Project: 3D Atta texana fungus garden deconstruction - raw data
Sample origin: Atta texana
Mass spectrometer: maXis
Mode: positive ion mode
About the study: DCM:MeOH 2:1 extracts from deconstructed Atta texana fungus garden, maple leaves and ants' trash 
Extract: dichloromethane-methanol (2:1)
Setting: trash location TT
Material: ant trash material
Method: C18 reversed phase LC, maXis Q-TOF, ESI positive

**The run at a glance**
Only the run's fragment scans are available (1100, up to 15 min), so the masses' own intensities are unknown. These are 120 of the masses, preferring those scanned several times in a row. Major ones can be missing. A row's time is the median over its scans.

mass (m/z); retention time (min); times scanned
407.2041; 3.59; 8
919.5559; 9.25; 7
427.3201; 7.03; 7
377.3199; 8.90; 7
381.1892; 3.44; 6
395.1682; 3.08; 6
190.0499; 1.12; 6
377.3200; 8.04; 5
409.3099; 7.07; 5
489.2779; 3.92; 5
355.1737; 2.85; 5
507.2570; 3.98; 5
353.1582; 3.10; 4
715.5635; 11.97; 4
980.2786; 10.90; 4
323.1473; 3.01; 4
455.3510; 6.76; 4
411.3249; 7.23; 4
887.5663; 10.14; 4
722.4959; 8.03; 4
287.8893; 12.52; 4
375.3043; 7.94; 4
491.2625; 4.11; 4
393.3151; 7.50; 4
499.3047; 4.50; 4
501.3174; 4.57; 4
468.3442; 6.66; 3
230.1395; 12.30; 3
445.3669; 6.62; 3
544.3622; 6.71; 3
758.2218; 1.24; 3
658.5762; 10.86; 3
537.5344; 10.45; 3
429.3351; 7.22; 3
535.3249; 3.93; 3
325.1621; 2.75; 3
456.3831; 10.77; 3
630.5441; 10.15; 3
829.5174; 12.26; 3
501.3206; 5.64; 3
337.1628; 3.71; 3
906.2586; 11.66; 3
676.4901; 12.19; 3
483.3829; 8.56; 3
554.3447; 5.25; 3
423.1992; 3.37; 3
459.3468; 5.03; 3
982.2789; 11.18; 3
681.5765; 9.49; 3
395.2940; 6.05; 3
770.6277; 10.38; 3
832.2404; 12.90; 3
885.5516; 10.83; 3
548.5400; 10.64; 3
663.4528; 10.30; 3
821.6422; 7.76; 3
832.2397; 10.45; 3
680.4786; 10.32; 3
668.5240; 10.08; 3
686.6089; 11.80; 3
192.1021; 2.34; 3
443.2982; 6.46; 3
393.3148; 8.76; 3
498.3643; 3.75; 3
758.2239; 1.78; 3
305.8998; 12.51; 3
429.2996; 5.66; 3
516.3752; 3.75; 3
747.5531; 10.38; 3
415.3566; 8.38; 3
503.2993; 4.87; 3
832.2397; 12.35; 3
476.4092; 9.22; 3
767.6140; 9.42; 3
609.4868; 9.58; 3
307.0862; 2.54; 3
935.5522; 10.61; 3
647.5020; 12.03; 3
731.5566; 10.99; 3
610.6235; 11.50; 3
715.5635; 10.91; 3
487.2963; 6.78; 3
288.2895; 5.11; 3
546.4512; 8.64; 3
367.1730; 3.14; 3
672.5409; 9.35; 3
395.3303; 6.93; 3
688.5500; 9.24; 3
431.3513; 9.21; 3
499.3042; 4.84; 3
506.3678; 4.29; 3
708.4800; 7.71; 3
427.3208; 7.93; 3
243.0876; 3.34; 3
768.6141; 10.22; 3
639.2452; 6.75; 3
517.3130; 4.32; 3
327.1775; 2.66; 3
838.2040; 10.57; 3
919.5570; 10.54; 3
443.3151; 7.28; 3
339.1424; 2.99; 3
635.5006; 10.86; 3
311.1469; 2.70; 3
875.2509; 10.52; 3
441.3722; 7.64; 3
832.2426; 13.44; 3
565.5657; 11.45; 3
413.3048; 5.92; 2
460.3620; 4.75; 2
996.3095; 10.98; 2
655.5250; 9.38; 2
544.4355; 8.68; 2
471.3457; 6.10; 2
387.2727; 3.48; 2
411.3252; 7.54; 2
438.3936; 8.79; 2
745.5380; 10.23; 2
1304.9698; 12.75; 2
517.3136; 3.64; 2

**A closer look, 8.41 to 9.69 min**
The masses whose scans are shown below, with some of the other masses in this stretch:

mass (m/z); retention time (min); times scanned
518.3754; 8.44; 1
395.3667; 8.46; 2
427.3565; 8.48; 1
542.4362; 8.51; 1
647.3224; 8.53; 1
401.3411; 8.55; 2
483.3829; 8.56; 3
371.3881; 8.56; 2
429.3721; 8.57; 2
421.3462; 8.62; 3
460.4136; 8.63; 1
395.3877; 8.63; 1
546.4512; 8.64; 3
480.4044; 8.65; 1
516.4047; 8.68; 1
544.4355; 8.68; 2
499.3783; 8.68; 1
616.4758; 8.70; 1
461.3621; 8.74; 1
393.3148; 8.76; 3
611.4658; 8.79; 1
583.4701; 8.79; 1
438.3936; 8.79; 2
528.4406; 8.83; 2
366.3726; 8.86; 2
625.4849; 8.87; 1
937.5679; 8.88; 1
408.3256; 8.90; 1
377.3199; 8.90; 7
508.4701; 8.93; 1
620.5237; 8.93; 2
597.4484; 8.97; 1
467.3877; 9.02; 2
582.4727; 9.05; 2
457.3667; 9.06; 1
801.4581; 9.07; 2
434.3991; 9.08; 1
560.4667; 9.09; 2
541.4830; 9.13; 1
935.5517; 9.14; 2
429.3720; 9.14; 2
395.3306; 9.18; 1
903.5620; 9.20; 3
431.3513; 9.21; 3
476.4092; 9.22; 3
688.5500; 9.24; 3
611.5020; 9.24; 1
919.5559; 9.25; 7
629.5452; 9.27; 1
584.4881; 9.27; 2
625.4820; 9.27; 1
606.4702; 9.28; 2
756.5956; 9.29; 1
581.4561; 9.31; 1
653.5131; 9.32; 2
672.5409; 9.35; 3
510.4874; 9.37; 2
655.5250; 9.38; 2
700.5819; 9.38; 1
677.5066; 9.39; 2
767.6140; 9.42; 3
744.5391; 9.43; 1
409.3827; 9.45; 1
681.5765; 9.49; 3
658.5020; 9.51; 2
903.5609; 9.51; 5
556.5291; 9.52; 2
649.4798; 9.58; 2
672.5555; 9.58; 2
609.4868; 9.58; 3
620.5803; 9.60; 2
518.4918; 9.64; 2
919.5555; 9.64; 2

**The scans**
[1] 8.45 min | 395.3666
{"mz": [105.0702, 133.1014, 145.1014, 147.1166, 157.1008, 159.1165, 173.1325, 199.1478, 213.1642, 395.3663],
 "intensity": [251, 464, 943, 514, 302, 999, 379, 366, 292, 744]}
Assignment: Ion formula probably C29H47+. (p = 0.88). Likely class: Steroids and steroid derivatives.
Candidates, with the chance of each: Ikshusterol, CCC(CCC(C)C1CCC2C3C(O)C=C4CC(O)CCC4(C)C3CCC12C)C(C)C as [M+H-2H2O]+, p=0.19; Stigmast-4-ene-3,6-diol, CCC(CCC(C)C1CCC2C3CC(O)C4=CC(O)CCC4(C)C3CCC12C)C(C)C as [M+H-2H2O]+, p=0.04; CCC(CCC(C)C1CCC2C3C=CC4=CC=CCC4(C)C3CCC12C)C(C)C as [M+H]+, p=0.04; not listed, p=0.73
Fragment ions: 395.3663: C29H47+ precursor; 213.1642: C16H21+ loss of C13H26; 199.1478: C15H19+ loss of C14H28; 173.1325: C13H17+; 159.1165: C12H15+; 157.1008: C12H13+; 147.1166: C11H15+; 145.1014: C11H13+; 133.1014: C10H13+; 105.0702: C8H9+

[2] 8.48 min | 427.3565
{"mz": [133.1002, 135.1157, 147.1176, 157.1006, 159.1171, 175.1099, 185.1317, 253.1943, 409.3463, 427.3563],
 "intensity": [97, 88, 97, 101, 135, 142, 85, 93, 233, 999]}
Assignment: C29H47O2+; most likely C29H46O2 as [M+H]+. No structure assigned. (p = 0.79).
Fragment ions: 427.3563: C29H47O2+ precursor; 409.3463: C29H45O+ loss of H2O; 253.1943: C19H25+ loss of C10H22O2; 185.1317: C14H17+; 159.1171: C12H15+; 157.1006: C12H13+; 147.1176: C11H15+; 133.1002: C10H13+

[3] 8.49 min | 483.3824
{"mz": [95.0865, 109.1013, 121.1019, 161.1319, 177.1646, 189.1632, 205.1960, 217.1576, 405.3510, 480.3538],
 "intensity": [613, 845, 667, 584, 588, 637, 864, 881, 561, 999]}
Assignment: C32H51O3+; most likely C32H50O3 as [M+H]+. No structure assigned.

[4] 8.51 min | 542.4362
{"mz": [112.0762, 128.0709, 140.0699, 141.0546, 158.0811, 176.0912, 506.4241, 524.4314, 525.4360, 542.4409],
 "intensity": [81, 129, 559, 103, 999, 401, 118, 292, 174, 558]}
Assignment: Fragments with one fitting formula: 158.0811 C7H12NO3+, 141.0546 C7H9O3+, 128.0709 C6H10NO2+, 112.0762 C6H10NO+.

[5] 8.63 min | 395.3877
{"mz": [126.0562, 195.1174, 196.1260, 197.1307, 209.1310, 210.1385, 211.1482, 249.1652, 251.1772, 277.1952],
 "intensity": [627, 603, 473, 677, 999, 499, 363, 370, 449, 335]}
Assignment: Unassigned.

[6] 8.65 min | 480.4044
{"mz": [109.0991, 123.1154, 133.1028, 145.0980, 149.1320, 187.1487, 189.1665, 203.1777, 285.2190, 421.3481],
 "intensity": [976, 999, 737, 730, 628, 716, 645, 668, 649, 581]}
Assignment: Ion formula probably C29H54NO4+.

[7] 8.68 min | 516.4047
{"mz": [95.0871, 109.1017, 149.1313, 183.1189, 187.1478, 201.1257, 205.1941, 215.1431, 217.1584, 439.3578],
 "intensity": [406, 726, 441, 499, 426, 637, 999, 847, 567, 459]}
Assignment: C32H54NO4+; most likely C32H50O4 as [M+NH4]+. No structure assigned. (p = 0.95).
Fragment ions: 439.3578: C30H47O2+ loss of C2H7NO2; 217.1584: C15H21O+; 215.1431: C15H19O+; 205.1941: C15H25+; 187.1478: C14H19+; 109.1017: C8H13+

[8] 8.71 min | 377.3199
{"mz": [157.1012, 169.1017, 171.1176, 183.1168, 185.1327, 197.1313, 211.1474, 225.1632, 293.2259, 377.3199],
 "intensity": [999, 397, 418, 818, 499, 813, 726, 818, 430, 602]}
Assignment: Ion formula C28H41+; adduct and structure open. (p = 0.98).
Fragment ions: 377.3199: C28H41+ precursor; 293.2259: C22H29+ loss of C6H12; 225.1632: C17H21+ loss of C11H20; 211.1474: C16H19+ loss of C12H22; 197.1313: C15H17+ loss of C13H24; 185.1327: C14H17+ loss of C14H24; 183.1168: C14H15+ loss of C14H26; 171.1176: C13H15+; 169.1017: C13H13+; 157.1012: C12H13+

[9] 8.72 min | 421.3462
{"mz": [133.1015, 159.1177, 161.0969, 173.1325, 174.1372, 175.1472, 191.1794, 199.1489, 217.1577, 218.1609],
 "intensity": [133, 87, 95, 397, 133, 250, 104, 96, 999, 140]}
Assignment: Ion formula C30H45O+; adduct and structure open. (p = 0.98).
Fragment ions: 217.1577: C15H21O+; 199.1489: C15H19+; 191.1794: C14H23+; 175.1472: C13H19+; 173.1325: C13H17+; 161.0969: C11H13O+; 133.1015: C10H13+

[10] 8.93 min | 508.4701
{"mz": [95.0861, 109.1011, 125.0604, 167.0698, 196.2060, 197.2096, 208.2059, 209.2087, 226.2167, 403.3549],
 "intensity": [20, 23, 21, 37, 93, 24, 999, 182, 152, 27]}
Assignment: A weak lead: Cer 32:2;O2, C32H61NO3, [M+H]+. (p = 0.59).
Fragment ions: 226.2167: C14H28NO+; 208.2059: C14H26N+; 196.2060: C13H26N+

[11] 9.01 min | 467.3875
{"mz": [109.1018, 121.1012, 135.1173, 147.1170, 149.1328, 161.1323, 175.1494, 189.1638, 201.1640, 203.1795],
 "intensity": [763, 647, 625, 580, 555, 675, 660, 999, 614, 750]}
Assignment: Ion formula C32H51O2+; adduct and structure open. (p = 1.00). Likely class: Prenol lipids.
Fragment ions: 203.1795: C15H23+; 201.1640: C15H21+; 189.1638: C14H21+; 161.1323: C12H17+; 149.1328: C11H17+; 147.1170: C11H15+; 135.1173: C10H15+; 121.1012: C9H13+; 109.1018: C8H13+

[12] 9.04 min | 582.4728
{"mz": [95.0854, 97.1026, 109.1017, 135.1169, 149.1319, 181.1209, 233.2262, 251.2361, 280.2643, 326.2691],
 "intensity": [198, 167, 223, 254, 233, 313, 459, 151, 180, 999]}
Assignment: Ion formula C34H64NO6+; adduct and structure open. (p = 0.95).
Fragment ions: 326.2691: C19H36NO3+; 280.2643: C18H34NO+; 251.2361: C17H31O+; 233.2262: C17H29+; 149.1319: C11H17+; 135.1169: C10H15+; 109.1017: C8H13+; 95.0854: C7H11+

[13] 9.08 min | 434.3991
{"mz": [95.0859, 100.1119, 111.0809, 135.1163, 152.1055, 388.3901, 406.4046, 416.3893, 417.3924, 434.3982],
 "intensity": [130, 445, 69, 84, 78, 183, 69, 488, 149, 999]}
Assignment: Ion formula C28H52NO2+; adduct and structure open. (p = 0.96).
Fragment ions: 434.3982: C28H52NO2+ precursor; 416.3893: C28H50NO+ loss of H2O; 406.4046: C27H52NO+ loss of CO; 135.1163: C10H15+; 111.0809: C7H11O+; 100.1119: C6H14N+; 95.0859: C7H11+

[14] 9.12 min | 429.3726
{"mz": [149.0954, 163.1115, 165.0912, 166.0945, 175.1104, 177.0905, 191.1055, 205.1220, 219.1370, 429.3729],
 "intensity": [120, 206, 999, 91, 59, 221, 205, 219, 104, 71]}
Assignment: Ion formula C29H49O2+; adduct and structure open. (p = 0.98). Likely class: Prenol lipids.
Candidates for C29H48O2 [M+H]+, with the chance of each: Cc1c(C)c2c(c(C)c1O)CCC(C)(C=CCC(C)CCCC(C)CCCC(C)C)O2, p=0.26; not listed, p=0.74
Fragment ions: 429.3729: C29H49O2+ precursor; 219.1370: C14H19O2+; 205.1220: C13H17O2+; 191.1055: C12H15O2+; 177.0905: C11H13O2+; 165.0912: C10H13O2+; 163.1115: C11H15O+; 149.0954: C10H13O+

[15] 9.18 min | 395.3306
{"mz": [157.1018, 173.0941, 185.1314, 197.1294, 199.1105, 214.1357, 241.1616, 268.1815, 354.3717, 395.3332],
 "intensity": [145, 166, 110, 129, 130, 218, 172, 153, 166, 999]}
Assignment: Fragments with one fitting formula: 157.1018 C12H13+.

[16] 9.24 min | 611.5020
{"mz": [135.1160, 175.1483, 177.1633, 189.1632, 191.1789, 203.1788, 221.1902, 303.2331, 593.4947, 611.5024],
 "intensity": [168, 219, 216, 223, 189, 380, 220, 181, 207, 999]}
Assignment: Ion formula C40H67O4+; adduct and structure open. (p = 0.96).
Fragment ions: 611.5024: C40H67O4+ precursor; 593.4947: C40H65O3+ loss of H2O; 303.2331: C20H31O2+; 221.1902: C15H25O+; 203.1788: C15H23+; 191.1789: C14H23+; 189.1632: C14H21+; 177.1633: C13H21+; 175.1483: C13H19+; 135.1160: C10H15+

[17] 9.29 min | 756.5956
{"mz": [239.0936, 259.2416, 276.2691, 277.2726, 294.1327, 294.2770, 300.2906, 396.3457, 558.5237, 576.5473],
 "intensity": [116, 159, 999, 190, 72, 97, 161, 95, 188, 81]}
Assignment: C43H82NO9+; most likely C43H81NO9 as [M+H]+. No structure assigned. (p = 0.96).
Fragment ions: 558.5237: C37H68NO2+ loss of C6H14O7; 396.3457: C24H46NO3+; 300.2906: C18H38NO2+; 294.1327: C15H20NO5+; 276.2691: C19H34N+; 259.2416: C19H31+; 239.0936: C15H13NO2+•

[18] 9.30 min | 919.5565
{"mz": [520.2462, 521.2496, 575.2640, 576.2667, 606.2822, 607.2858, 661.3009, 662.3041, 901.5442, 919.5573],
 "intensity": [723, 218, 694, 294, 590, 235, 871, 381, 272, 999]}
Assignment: Ion formula probably C55H75N4O8+. (p = 0.61).
Fragment ions: 919.5573: C55H75N4O8+ precursor; 901.5442: C55H73N4O7+ loss of H2O; 661.3009: C39H41N4O6+

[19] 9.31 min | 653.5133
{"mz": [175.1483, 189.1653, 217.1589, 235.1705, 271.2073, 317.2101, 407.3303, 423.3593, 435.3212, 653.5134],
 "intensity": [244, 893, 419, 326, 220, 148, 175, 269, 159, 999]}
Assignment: Ion formula probably C42H69O5+. This scan alone may not settle the call.

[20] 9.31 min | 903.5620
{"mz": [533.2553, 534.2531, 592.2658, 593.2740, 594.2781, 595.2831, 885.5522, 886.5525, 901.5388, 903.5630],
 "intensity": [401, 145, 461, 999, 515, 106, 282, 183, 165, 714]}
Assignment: Ion formula probably C55H75N4O7+. (p = 0.63).
Fragment ions: 903.5630: C55H75N4O7+ precursor; 885.5522: C55H73N4O6+ loss of H2O; 593.2740: C35H37N4O5+; 592.2658: C37H38NO6+; 534.2531: C34H34N2O4+•

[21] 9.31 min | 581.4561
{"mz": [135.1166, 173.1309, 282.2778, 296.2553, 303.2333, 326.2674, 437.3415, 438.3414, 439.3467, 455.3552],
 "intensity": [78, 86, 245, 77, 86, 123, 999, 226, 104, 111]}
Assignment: Ion formula C38H61O4+; adduct and structure open. (p = 0.94).
Fragment ions: 437.3415: C30H45O2+ loss of C8H16O2; 135.1166: C10H15+

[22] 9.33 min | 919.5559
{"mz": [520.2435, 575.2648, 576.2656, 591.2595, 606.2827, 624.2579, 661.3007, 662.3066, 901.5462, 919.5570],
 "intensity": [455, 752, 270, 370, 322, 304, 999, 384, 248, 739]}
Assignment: Ion formula probably C55H75N4O8+. (p = 0.61).
Fragment ions: 919.5570: C55H75N4O8+ precursor; 901.5462: C55H73N4O7+ loss of H2O; 661.3007: C39H41N4O6+; 624.2579: C37H38NO8+; 591.2595: C35H35N4O5+; 520.2435: C29H34N3O6+

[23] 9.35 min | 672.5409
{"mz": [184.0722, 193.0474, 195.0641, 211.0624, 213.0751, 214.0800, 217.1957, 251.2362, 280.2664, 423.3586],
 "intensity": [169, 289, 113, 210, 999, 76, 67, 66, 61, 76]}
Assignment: Ion formula probably C38H74NO8+. This scan alone may not settle the call. (p = 0.70).
Fragment ions: 251.2362: C17H31O+; 217.1957: C16H25+; 213.0751: C10H13O5+; 195.0641: C10H11O4+

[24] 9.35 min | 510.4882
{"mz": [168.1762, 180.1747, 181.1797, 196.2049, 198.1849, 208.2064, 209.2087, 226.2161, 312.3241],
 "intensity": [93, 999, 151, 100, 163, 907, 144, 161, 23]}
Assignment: A weak lead: Cer 32:1;O2, C32H63NO3, [M+H]+. This scan alone may not settle the call. (p = 0.59).
Fragment ions: 226.2161: C14H28NO+; 208.2064: C14H26N+; 198.1849: C12H24NO+; 196.2049: C13H26N+; 180.1747: C12H22N+

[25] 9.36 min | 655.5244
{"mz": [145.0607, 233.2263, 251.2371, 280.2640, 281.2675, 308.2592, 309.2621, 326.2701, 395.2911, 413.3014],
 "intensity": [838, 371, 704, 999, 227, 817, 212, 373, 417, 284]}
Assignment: C37H71N2O7+; most likely C37H70N2O7 as [M+H]+. No structure assigned. (p = 1.00).
Candidates for C37H70N2O7 [M+H]+, with the chance of each: CC(C)CCCCCCCCCCCC(=O)OC(CCCCCCCCCCCC(C)C)CC(=O)NCC(=O)NC(CO)C(=O)O, p=0.49; NAGlySer 15:0/17:0, CCCCCCCCCCCCCCC(=O)OC(CCCCCCCC)CCCCCCCC(=O)NCC(=O)NC(CO)C(=O)O, p=0.05; not listed, p=0.46
Fragment ions: 413.3014: C22H41N2O5+; 395.2911: C22H39N2O4+; 326.2701: C19H36NO3+; 308.2592: C19H34NO2+; 280.2640: C18H34NO+; 251.2371: C17H31O+; 233.2263: C17H29+; 145.0607: C5H9N2O3+

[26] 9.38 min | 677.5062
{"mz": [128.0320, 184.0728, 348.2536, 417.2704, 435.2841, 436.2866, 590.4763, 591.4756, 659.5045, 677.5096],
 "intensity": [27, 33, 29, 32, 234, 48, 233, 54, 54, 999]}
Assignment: Elutes with scan 25, and the two masses fit one molecule, C37H70N2O7, as [M+H]+ there and [M+Na]+ here. The ion is then C37H70N2NaO7+.
Candidates for C37H70N2O7 [M+Na]+, with the chance of each: CC(C)CCCCCCCCCCCC(=O)OC(CCCCCCCCCCCC(C)C)CC(=O)NCC(=O)NC(CO)C(=O)O, p=0.48; NAGlySer 15:0/17:0, CCCCCCCCCCCCCCC(=O)OC(CCCCCCCC)CCCCCCCC(=O)NCC(=O)NC(CO)C(=O)O, p=0.07; CCCC(C)CCCCCCCCCC(CC(=O)NCC(=O)NC(CO)C(=O)O)OC(=O)CCCCCCCCCCCC(C)C, p=0.05; not listed, p=0.40
Fragment ions: 677.5096: C37H70N2NaO7+ precursor; 591.4756: C35H63N2O5+; 435.2841: C22H40N2NaO5+; 417.2704: C22H38N2NaO4+; 348.2536: C21H34NO3+; 128.0320: C3H7NNaO3+

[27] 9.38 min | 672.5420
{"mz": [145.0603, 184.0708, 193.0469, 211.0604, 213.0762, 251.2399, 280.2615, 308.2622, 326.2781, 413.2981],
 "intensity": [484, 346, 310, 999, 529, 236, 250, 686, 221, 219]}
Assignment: Fragments with one fitting formula: 145.0603 C5H9N2O3+.

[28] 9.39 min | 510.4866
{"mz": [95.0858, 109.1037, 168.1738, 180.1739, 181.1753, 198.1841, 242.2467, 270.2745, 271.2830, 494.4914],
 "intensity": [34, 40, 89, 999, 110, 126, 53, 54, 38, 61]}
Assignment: A weak lead: Cer 32:1;O2, C32H63NO3, [M+H]+. (p = 0.60).
Fragment ions: 242.2467: C15H32NO+; 198.1841: C12H24NO+; 180.1739: C12H22N+; 168.1738: C11H22N+

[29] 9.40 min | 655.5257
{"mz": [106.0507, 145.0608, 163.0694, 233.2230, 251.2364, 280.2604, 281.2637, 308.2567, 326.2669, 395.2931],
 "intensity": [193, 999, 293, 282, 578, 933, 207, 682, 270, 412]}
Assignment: C37H71N2O7+; most likely C37H70N2O7 as [M+H]+. No structure assigned. This ion alone may not settle the call. (p = 0.93).
Fragment ions: 308.2567: C19H34NO2+; 251.2364: C17H31O+; 233.2230: C12H29N2O2+; 145.0608: C5H9N2O3+; 106.0507: C3H8NO3+

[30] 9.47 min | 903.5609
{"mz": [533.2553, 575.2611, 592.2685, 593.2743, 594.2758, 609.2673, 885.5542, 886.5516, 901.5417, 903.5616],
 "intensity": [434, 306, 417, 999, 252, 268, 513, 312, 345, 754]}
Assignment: C55H75N4O7+; most likely C55H74N4O7 as [M+H]+. No structure assigned. (p = 0.93). Likely class: Tetrapyrroles and derivatives.
Fragment ions: 903.5616: C55H75N4O7+ precursor; 885.5542: C55H73N4O6+ loss of H2O; 609.2673: C35H37N4O6+; 593.2743: C35H37N4O5+; 592.2685: C37H38NO6+; 575.2611: C32H37N3O7+•

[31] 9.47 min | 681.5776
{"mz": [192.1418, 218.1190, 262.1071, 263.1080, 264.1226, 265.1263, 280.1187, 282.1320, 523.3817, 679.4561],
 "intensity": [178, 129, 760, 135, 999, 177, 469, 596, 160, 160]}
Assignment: No annotation.

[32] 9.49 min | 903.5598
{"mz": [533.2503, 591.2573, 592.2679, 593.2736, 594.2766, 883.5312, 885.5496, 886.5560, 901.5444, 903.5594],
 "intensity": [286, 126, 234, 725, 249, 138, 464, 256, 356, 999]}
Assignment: C55H75N4O7+; most likely C55H74N4O7 as [M+H]+. No structure assigned. (p = 0.93).
Fragment ions: 903.5594: C55H75N4O7+ precursor; 886.5560: C55H74N4O6+•; 885.5496: C55H73N4O6+ loss of H2O; 593.2736: C35H37N4O5+; 592.2679: C37H38NO6+; 591.2573: C35H35N4O5+; 533.2503: C32H37O7+

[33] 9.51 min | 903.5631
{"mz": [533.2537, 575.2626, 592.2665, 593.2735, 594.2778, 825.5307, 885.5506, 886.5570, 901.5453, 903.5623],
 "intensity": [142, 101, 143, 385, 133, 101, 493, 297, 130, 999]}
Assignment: C55H75N4O7+; most likely C55H74N4O7 as [M+H]+. No structure assigned. (p = 0.78). Likely class: Tetrapyrroles and derivatives.
Fragment ions: 903.5623: C55H75N4O7+ precursor; 886.5570: C55H74N4O6+•; 885.5506: C55H73N4O6+ loss of H2O; 825.5307: C53H69N4O4+ loss of C2H6O3; 593.2735: C35H37N4O5+; 592.2665: C37H38NO6+

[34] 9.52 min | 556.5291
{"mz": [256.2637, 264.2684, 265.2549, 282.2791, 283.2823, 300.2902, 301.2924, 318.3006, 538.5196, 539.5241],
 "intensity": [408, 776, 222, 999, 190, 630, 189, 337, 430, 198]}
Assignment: Ion formula C34H70NO4+; adduct and structure open. (p = 1.00).
Fragment ions: 538.5196: C34H68NO3+ loss of H2O; 318.3006: C18H40NO3+; 300.2902: C18H38NO2+; 282.2791: C18H36NO+; 264.2684: C18H34N+; 256.2637: C16H34NO+

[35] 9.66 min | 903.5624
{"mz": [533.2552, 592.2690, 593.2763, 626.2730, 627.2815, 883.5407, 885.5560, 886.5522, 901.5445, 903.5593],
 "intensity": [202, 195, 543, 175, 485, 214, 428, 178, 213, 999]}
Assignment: Ion formula probably C55H75N4O7+. (p = 0.54).
Fragment ions: 903.5593: C55H75N4O7+ precursor; 885.5560: C55H73N4O6+ loss of H2O; 627.2815: C35H39N4O7+; 626.2730: C35H38N4O7+•; 593.2763: C35H37N4O5+; 592.2690: C37H38NO6+

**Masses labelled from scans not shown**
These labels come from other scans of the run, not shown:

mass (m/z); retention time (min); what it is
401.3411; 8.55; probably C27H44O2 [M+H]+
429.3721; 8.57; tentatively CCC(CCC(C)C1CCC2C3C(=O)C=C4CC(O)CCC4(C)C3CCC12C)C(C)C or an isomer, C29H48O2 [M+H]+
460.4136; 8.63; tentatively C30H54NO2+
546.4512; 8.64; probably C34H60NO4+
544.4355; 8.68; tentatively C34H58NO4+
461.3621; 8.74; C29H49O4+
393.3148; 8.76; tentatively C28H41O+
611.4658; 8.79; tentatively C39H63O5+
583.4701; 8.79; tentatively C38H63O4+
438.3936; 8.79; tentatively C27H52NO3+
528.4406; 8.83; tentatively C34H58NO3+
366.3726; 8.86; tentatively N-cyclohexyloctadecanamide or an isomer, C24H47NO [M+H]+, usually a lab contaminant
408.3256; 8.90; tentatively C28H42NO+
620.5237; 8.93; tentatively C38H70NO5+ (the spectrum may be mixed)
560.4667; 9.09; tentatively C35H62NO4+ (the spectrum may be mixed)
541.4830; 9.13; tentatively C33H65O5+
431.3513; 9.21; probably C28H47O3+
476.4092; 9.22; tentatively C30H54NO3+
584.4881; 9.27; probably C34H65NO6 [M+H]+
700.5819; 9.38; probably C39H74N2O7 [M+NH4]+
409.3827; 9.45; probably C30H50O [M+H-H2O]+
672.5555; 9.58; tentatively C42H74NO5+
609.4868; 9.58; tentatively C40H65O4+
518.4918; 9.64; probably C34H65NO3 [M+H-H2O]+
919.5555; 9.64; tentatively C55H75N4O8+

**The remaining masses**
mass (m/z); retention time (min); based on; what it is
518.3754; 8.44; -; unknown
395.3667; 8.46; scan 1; tentatively C29H47+
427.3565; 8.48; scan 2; probably C29H46O2 [M+H]+
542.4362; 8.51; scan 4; unknown
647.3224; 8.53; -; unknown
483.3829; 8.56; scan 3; probably C32H50O3 [M+H]+
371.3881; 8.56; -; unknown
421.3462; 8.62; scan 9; C30H45O+
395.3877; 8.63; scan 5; unknown
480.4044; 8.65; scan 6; tentatively C29H54NO4+
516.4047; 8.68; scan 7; probably C32H50O4 [M+NH4]+
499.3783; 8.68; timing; probably [M+H]+ of the molecule that gives 516.4047 (C32H50O4)
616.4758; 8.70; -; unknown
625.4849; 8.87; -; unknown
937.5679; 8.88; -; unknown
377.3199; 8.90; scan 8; C28H41+
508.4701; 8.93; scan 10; tentatively Cer 32:2;O2, C32H61NO3 [M+H]+
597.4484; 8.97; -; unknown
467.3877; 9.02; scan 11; C32H51O2+
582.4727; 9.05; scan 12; C34H64NO6+
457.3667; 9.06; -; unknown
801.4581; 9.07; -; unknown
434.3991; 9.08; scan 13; C28H52NO2+
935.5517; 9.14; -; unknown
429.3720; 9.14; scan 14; C29H49O2+
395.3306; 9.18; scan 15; unknown
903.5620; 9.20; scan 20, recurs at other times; tentatively C55H75N4O7+ (perhaps background, or a peak's tail)
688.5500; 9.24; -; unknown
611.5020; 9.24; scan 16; C40H67O4+
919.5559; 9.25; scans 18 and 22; tentatively C55H75N4O8+
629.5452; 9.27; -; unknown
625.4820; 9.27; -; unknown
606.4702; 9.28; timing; probably [M+Na]+ of the molecule that gives 584.4881 (C34H65NO6)
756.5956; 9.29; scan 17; probably C43H81NO9 [M+H]+
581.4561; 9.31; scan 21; C38H61O4+
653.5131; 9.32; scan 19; tentatively C42H69O5+
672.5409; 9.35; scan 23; tentatively C38H74NO8+
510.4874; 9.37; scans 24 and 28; tentatively Cer 32:1;O2, C32H63NO3 [M+H]+
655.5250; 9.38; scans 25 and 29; probably C37H70N2O7 [M+H]+
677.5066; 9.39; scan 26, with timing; probably [M+Na]+ of the molecule that gives 655.5250 (C37H70N2O7)
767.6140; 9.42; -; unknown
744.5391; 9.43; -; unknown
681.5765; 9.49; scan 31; unknown
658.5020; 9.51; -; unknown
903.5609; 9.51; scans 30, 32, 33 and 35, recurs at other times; probably C55H74N4O7 [M+H]+ (perhaps background, or a peak's tail)
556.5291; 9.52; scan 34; C34H70NO4+
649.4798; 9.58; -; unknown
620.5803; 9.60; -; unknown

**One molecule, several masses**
- At 8.68 min, 2 masses probably come from one molecule, C32H50O4: 516.4047 [M+NH4]+ and 499.3783 [M+H]+.
- At 9.27 min, 2 masses probably come from one molecule, C34H65NO6: 584.4881 [M+H]+ and 606.4702 [M+Na]+.
- At 9.38 min, 2 masses probably come from one molecule, C37H70N2O7: 655.5250 [M+H]+ and 677.5066 [M+Na]+.